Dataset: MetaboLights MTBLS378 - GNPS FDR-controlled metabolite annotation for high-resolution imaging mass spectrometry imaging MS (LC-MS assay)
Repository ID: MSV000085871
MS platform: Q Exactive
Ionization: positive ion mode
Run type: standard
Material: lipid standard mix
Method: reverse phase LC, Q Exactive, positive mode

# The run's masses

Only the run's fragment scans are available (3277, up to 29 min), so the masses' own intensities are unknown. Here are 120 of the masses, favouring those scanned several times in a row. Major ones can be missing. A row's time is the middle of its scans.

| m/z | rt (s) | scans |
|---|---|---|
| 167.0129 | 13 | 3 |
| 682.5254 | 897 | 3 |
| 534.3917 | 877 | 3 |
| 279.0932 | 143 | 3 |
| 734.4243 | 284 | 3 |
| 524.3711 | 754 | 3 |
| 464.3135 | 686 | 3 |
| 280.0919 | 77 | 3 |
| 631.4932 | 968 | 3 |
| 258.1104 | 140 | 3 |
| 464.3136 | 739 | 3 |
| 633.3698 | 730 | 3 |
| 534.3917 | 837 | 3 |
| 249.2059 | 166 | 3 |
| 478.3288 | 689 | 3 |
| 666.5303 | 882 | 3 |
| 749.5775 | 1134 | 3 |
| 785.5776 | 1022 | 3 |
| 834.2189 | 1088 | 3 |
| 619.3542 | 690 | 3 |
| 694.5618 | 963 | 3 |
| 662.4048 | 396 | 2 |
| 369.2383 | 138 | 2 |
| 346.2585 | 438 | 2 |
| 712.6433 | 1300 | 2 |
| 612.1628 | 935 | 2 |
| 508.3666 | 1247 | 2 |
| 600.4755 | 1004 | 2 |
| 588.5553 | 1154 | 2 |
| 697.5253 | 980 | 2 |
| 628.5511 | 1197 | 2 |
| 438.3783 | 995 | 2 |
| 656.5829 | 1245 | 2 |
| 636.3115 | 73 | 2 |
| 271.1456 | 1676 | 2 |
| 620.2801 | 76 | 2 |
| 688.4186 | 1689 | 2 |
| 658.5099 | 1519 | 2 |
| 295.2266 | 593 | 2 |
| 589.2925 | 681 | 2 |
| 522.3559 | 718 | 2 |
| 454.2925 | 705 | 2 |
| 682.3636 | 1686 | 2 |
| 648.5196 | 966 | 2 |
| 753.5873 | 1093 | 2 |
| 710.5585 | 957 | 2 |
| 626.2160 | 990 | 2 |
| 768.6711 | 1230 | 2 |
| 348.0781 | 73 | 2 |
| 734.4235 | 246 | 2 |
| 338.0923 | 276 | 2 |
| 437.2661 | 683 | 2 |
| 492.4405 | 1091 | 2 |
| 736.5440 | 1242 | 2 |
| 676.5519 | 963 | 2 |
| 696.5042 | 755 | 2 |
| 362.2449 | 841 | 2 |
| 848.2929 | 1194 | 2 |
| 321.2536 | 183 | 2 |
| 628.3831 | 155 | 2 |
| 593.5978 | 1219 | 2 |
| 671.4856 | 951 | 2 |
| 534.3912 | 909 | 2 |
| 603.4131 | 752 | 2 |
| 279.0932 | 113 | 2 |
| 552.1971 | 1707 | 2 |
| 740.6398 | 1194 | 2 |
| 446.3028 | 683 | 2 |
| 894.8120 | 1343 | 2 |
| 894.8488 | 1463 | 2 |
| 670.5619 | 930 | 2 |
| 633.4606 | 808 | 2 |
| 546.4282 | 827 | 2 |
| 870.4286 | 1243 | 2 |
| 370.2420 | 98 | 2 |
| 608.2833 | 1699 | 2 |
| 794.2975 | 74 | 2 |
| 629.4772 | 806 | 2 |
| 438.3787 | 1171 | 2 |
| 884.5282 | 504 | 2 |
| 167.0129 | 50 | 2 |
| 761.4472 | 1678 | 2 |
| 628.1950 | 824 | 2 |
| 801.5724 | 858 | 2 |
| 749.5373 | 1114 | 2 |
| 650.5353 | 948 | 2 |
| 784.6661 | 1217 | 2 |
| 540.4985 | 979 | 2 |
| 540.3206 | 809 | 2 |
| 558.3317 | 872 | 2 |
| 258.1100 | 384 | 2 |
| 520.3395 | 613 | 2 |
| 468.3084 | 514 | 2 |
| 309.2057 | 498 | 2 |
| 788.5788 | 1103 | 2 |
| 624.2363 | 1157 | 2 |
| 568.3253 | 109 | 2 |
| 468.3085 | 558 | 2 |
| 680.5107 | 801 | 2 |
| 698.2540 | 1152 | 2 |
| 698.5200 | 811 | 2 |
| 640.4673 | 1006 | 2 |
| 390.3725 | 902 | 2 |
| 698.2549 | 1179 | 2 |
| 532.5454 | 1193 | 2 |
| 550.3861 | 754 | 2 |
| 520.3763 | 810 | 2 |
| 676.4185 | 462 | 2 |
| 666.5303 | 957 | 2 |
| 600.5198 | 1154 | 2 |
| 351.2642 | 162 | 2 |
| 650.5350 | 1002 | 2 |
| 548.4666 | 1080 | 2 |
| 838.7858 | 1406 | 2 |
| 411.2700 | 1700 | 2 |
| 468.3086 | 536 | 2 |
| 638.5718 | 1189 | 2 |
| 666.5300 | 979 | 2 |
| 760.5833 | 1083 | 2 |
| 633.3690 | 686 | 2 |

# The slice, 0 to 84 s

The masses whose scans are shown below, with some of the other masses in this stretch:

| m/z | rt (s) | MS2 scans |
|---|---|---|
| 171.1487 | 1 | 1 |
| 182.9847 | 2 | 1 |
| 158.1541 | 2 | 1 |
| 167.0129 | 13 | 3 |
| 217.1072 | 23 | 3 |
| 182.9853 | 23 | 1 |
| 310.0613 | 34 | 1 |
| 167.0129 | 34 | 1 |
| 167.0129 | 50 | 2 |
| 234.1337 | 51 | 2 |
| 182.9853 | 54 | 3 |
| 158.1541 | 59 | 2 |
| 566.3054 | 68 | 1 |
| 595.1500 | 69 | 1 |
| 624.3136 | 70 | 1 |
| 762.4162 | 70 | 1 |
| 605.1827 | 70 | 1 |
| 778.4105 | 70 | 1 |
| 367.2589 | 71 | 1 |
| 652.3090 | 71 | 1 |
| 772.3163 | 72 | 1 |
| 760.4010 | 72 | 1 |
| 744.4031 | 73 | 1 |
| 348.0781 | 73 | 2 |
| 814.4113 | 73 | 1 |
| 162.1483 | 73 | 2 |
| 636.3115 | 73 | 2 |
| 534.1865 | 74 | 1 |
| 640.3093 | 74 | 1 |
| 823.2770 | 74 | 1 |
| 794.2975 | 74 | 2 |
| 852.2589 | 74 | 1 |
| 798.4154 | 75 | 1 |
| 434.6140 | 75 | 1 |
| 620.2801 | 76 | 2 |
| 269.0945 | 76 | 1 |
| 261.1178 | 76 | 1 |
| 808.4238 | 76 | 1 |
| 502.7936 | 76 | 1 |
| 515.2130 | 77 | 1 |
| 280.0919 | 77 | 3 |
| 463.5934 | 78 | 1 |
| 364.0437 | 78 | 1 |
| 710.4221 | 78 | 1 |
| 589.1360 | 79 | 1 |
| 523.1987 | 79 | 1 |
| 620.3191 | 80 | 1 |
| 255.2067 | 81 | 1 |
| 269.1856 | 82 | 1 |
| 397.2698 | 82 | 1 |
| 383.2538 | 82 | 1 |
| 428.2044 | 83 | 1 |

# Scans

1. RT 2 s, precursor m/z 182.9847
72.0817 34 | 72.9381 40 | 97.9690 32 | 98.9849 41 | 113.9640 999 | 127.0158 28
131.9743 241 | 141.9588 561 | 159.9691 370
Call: Reads as inorganic or metal-containing ion.

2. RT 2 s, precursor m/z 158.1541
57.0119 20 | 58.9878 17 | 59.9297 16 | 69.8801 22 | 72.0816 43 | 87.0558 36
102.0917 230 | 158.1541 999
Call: Ion C9H20NO+, likely [M+H]+ of C9H19NO; structure open.
Peak formulas, by exact mass:
  72.0816 = C4H10N+ (loss of C5H10O)
  102.0917 = C5H12NO+ (loss of C4H8)
  158.1541 = C9H20NO+ precursor

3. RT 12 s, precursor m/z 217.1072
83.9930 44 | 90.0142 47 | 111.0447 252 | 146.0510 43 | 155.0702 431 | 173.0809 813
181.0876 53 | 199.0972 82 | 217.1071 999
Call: Tentatively Lactone G (AA-DEG), O=C1CCCCC(=O)OCCOCCO1 (C10H16O5, [M+H]+). A better scan would help confirm this.
Possible structures for C10H16O5 [M+H]+ (probability):
  0.58 Lactone G (AA-DEG), O=C1CCCCC(=O)OCCOCCO1
  0.42 other
Peak formulas, by exact mass:
  111.0447 = C6H7O2+ (loss of C4H10O3)
  155.0702 = C8H11O3+ (loss of C2H6O2)
  173.0809 = C8H13O4+ (loss of C2H4O)
  199.0972 = C10H15O4+ (loss of H2O)
  217.1071 = C10H17O5+ precursor

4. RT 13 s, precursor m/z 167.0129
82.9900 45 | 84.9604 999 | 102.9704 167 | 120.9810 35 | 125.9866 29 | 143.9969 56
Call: Reads as inorganic or metal-containing ion.

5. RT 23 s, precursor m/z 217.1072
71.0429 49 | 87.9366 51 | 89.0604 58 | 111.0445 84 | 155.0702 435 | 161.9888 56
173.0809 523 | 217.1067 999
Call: Tentatively Lactone G (AA-DEG), O=C1CCCCC(=O)OCCOCCO1 (C10H16O5, [M+H]+). A better scan would help confirm this.
Possible structures for C10H16O5 [M+H]+ (probability):
  0.58 Lactone G (AA-DEG), O=C1CCCCC(=O)OCCOCCO1
  0.42 other
Peak formulas, by exact mass:
  89.0604 = C4H9O2+ (loss of C6H8O3)
  111.0445 = C6H7O2+ (loss of C4H10O3)
  155.0702 = C8H11O3+ (loss of C2H6O2)
  173.0809 = C8H13O4+ (loss of C2H4O)
  217.1067 = C10H17O5+ precursor

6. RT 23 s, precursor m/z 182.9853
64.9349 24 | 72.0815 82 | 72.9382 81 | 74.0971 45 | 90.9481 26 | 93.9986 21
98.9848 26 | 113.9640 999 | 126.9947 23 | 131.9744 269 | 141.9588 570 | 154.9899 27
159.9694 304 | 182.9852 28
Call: Reads as inorganic or metal-containing ion.

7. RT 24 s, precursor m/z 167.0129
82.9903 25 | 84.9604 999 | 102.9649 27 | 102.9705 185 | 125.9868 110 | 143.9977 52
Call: Reads as inorganic or metal-containing ion.

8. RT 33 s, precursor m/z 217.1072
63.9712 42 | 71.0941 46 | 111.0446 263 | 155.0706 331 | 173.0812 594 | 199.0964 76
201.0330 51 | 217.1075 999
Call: Tentatively Lactone G (AA-DEG), O=C1CCCCC(=O)OCCOCCO1 (C10H16O5, [M+H]+). A better scan would help confirm this.
Possible structures for C10H16O5 [M+H]+ (probability):
  0.58 Lactone G (AA-DEG), O=C1CCCCC(=O)OCCOCCO1
  0.42 other
Peak formulas, by exact mass:
  111.0446 = C6H7O2+ (loss of C4H10O3)
  155.0706 = C8H11O3+ (loss of C2H6O2)
  173.0812 = C8H13O4+ (loss of C2H4O)
  199.0964 = C10H15O4+ (loss of H2O)
  217.1075 = C10H17O5+ precursor

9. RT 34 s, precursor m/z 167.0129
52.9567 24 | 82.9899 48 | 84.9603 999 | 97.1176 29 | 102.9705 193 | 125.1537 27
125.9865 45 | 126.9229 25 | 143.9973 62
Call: Reads as inorganic or metal-containing ion.

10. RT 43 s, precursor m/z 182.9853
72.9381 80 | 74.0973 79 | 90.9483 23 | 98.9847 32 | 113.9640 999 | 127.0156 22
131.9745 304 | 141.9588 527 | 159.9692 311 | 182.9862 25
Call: Reads as inorganic or metal-containing ion.

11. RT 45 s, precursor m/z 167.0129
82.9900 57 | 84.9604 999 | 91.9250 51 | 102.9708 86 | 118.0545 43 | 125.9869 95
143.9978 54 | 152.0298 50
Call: Reads as inorganic or metal-containing ion.

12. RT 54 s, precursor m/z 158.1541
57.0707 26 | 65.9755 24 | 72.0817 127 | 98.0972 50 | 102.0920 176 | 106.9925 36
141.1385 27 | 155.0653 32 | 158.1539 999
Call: Ion C9H20NO+, likely [M+H]+ of C9H19NO; structure open.
Possible structures for C9H19NO [M+H]+ (probability):
  0.14 N,N-dibutylformamide, CCCCN(C=O)CCCC
  0.04 3-methyl-N-(2-methylpropyl)butanamide, CC(C)CNC(=O)CC(C)C
  0.82 other
Peak formulas, by exact mass:
  57.0707 = C4H9+ (loss of C5H11NO)
  72.0817 = C4H10N+ (loss of C5H10O)
  98.0972 = C6H12N+ (loss of C3H8O)
  102.0920 = C5H12NO+ (loss of C4H8)
  158.1539 = C9H20NO+ precursor

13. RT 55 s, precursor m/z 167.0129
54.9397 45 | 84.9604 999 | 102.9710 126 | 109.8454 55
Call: Reads as inorganic or metal-containing ion.

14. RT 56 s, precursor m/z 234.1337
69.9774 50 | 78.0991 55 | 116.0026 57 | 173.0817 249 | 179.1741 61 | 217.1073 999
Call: Ion formula C10H20NO5+; adduct and structure open.
Possible structures for C10H16O5 [M+NH4]+ (probability):
  0.17 Lactone G (AA-DEG), O=C1CCCCC(=O)OCCOCCO1
  0.83 other
Peak formulas, by exact mass:
  173.0817 = C8H13O4+ (loss of C2H7NO)
  217.1073 = C10H17O5+ (loss of NH3)

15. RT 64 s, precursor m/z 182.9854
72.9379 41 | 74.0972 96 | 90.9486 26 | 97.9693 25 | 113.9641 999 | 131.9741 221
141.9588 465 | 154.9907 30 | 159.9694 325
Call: Reads as inorganic or metal-containing ion.

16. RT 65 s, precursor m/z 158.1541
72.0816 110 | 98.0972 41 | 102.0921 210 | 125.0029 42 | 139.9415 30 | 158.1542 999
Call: Ion C9H20NO+, likely [M+H]+ of C9H19NO; structure open.
Peak formulas, by exact mass:
  72.0816 = C4H10N+ (loss of C5H10O)
  98.0972 = C6H12N+ (loss of C3H8O)
  102.0921 = C5H12NO+ (loss of C4H8)
  158.1542 = C9H20NO+ precursor

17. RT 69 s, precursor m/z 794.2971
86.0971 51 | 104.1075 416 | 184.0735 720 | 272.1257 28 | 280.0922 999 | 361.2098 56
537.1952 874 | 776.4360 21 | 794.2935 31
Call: Fragments with one fitting formula: 104.1075 C5H14NO+, 86.0971 C5H12N+. Possible markers: 104.1075 (choline). No confident formula. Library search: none.

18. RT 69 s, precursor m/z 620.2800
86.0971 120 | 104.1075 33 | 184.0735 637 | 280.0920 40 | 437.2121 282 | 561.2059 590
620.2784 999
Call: Fragments with one fitting formula: 104.1075 C5H14NO+, 86.0971 C5H12N+. No confident formula. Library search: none.

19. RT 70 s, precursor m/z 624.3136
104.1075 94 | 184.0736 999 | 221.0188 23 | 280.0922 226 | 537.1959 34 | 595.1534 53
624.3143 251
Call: Ion formula probably C28H51NO12P+.
Peak formulas, by exact mass:
  104.1075 = C5H14NO+
  624.3143 = C28H51NO12P+ precursor

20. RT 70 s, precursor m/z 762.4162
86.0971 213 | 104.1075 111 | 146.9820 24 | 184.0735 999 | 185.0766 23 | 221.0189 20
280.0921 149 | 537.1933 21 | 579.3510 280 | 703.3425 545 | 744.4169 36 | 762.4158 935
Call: Mass differences fit C3H9N to 703.3425. Fragments with one fitting formula: 104.1075 C5H14NO+, 86.0971 C5H12N+. No confident formula. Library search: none.

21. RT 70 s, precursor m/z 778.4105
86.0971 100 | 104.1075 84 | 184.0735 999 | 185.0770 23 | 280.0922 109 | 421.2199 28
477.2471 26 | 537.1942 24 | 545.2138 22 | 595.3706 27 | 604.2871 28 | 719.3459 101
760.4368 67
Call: Fragments with one fitting formula: 104.1075 C5H14NO+, 86.0971 C5H12N+. No confident formula. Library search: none.

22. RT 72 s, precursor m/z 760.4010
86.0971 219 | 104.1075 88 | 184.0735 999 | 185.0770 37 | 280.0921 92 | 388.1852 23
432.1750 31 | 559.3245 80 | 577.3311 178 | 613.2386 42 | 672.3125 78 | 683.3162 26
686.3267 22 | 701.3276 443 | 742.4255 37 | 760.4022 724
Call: Mass differences fit C3H9N to 701.3276. Fragments with one fitting formula: 104.1075 C5H14NO+, 86.0971 C5H12N+. No confident formula. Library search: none.

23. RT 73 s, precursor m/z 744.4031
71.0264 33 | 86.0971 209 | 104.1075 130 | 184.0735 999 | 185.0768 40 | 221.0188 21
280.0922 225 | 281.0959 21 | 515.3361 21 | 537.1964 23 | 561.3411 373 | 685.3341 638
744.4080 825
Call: Fragments with one fitting formula: 104.1075 C5H14NO+, 86.0971 C5H12N+. No confident formula. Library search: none.

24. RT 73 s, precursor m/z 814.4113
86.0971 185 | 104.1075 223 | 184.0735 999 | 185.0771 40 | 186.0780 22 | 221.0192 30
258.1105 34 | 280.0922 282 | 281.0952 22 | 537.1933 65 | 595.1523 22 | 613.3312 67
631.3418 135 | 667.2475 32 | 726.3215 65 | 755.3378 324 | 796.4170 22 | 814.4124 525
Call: Mass differences fit C3H9N to 755.3378. Fragments with one fitting formula: 104.1075 C5H14NO+, 86.0971 C5H12N+. Possible markers: 104.1075 (choline). No confident formula. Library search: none.

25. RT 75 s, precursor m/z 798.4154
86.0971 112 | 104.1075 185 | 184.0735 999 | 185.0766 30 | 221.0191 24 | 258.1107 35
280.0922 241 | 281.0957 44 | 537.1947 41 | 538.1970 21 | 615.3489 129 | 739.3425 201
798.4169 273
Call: Mass differences fit C3H9N to 739.3425. Fragments with one fitting formula: 104.1075 C5H14NO+, 86.0971 C5H12N+. Possible markers: 104.1075 (choline). No confident formula. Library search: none.

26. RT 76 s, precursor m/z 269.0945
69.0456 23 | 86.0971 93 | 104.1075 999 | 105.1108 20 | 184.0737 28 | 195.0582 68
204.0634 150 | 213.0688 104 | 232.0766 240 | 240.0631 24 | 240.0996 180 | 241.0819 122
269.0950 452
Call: Fragments with one fitting formula: 104.1075 C5H14NO+, 86.0971 C5H12N+. Possible markers: 104.1075 (choline). No confident formula. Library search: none.

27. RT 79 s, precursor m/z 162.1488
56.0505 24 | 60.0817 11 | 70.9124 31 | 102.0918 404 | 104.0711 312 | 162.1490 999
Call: Ion C8H20NO2+, likely [M+H]+ of C8H19NO2; structure open.
Peak formulas, by exact mass:
  56.0505 = C3H6N+
  102.0918 = C5H12NO+ (loss of C3H8O)
  104.0711 = C4H10NO2+ (loss of C4H10)
  162.1490 = C8H20NO2+ precursor

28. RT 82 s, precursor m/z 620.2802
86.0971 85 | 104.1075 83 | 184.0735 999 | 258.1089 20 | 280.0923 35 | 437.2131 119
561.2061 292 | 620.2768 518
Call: Fragments with one fitting formula: 104.1075 C5H14NO+, 86.0971 C5H12N+. No confident formula. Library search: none.

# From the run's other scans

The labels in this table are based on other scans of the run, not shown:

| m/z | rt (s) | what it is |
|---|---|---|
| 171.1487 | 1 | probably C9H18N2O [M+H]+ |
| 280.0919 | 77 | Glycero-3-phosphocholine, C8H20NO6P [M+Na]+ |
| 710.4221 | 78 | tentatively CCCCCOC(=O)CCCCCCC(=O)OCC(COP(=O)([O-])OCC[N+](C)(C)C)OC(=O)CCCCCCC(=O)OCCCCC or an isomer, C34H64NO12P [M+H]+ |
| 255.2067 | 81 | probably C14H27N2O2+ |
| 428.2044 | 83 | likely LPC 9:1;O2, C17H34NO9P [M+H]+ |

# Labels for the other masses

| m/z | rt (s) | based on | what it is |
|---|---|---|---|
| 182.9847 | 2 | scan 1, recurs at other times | probably an inorganic or metal-containing ion (perhaps background, or a peak's tail) |
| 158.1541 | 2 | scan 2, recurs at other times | probably C9H19NO [M+H]+ (perhaps background, or a peak's tail) |
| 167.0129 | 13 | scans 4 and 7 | probably an inorganic or metal-containing ion |
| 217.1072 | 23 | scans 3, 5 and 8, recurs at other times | tentatively Lactone G (AA-DEG), C10H16O5 [M+H]+, usually a lab contaminant (perhaps background, or a peak's tail) |
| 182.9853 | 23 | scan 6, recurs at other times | probably an inorganic or metal-containing ion (perhaps background, or a peak's tail) |
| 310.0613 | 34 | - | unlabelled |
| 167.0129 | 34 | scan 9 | probably an inorganic or metal-containing ion |
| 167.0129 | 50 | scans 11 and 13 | probably an inorganic or metal-containing ion |
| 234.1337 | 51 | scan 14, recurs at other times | C10H20NO5+ (perhaps background, or a peak's tail) |
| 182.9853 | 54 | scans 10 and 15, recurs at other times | probably an inorganic or metal-containing ion (perhaps background, or a peak's tail) |
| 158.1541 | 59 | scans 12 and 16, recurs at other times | probably C9H19NO [M+H]+ (perhaps background, or a peak's tail) |
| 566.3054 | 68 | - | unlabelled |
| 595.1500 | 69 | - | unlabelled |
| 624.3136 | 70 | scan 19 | tentatively C28H51NO12P+ |
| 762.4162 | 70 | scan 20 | unlabelled |
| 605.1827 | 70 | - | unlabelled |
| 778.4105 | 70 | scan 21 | unlabelled |
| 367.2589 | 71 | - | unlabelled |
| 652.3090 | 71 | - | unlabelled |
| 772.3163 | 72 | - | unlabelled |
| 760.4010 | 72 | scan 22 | unlabelled |
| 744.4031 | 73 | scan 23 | unlabelled |
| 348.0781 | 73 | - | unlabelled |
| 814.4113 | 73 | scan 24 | unlabelled |
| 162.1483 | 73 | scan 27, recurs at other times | probably C8H19NO2 [M+H]+ (perhaps background, or a peak's tail) |
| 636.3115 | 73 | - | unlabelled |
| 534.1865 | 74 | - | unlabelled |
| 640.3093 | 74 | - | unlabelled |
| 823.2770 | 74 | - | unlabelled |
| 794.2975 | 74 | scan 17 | unlabelled |
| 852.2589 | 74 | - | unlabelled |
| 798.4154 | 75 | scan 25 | unlabelled |
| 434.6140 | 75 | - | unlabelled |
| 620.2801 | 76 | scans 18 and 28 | unlabelled |
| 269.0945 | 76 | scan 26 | unlabelled |
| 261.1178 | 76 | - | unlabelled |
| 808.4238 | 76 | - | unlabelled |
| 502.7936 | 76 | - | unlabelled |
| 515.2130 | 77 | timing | probably [2M+H]+ of the molecule that gives 280.0919 (Glycero-3-phosphocholine) |
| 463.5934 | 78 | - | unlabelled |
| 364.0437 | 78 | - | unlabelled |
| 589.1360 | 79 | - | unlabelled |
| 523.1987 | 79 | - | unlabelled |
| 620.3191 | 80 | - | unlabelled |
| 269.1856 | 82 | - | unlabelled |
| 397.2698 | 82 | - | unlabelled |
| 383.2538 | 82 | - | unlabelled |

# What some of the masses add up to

- At 77 s, 2 masses probably come from one molecule, Glycero-3-phosphocholine (C8H20NO6P): 280.0919 [M+Na]+ and 515.2130 [2M+H]+.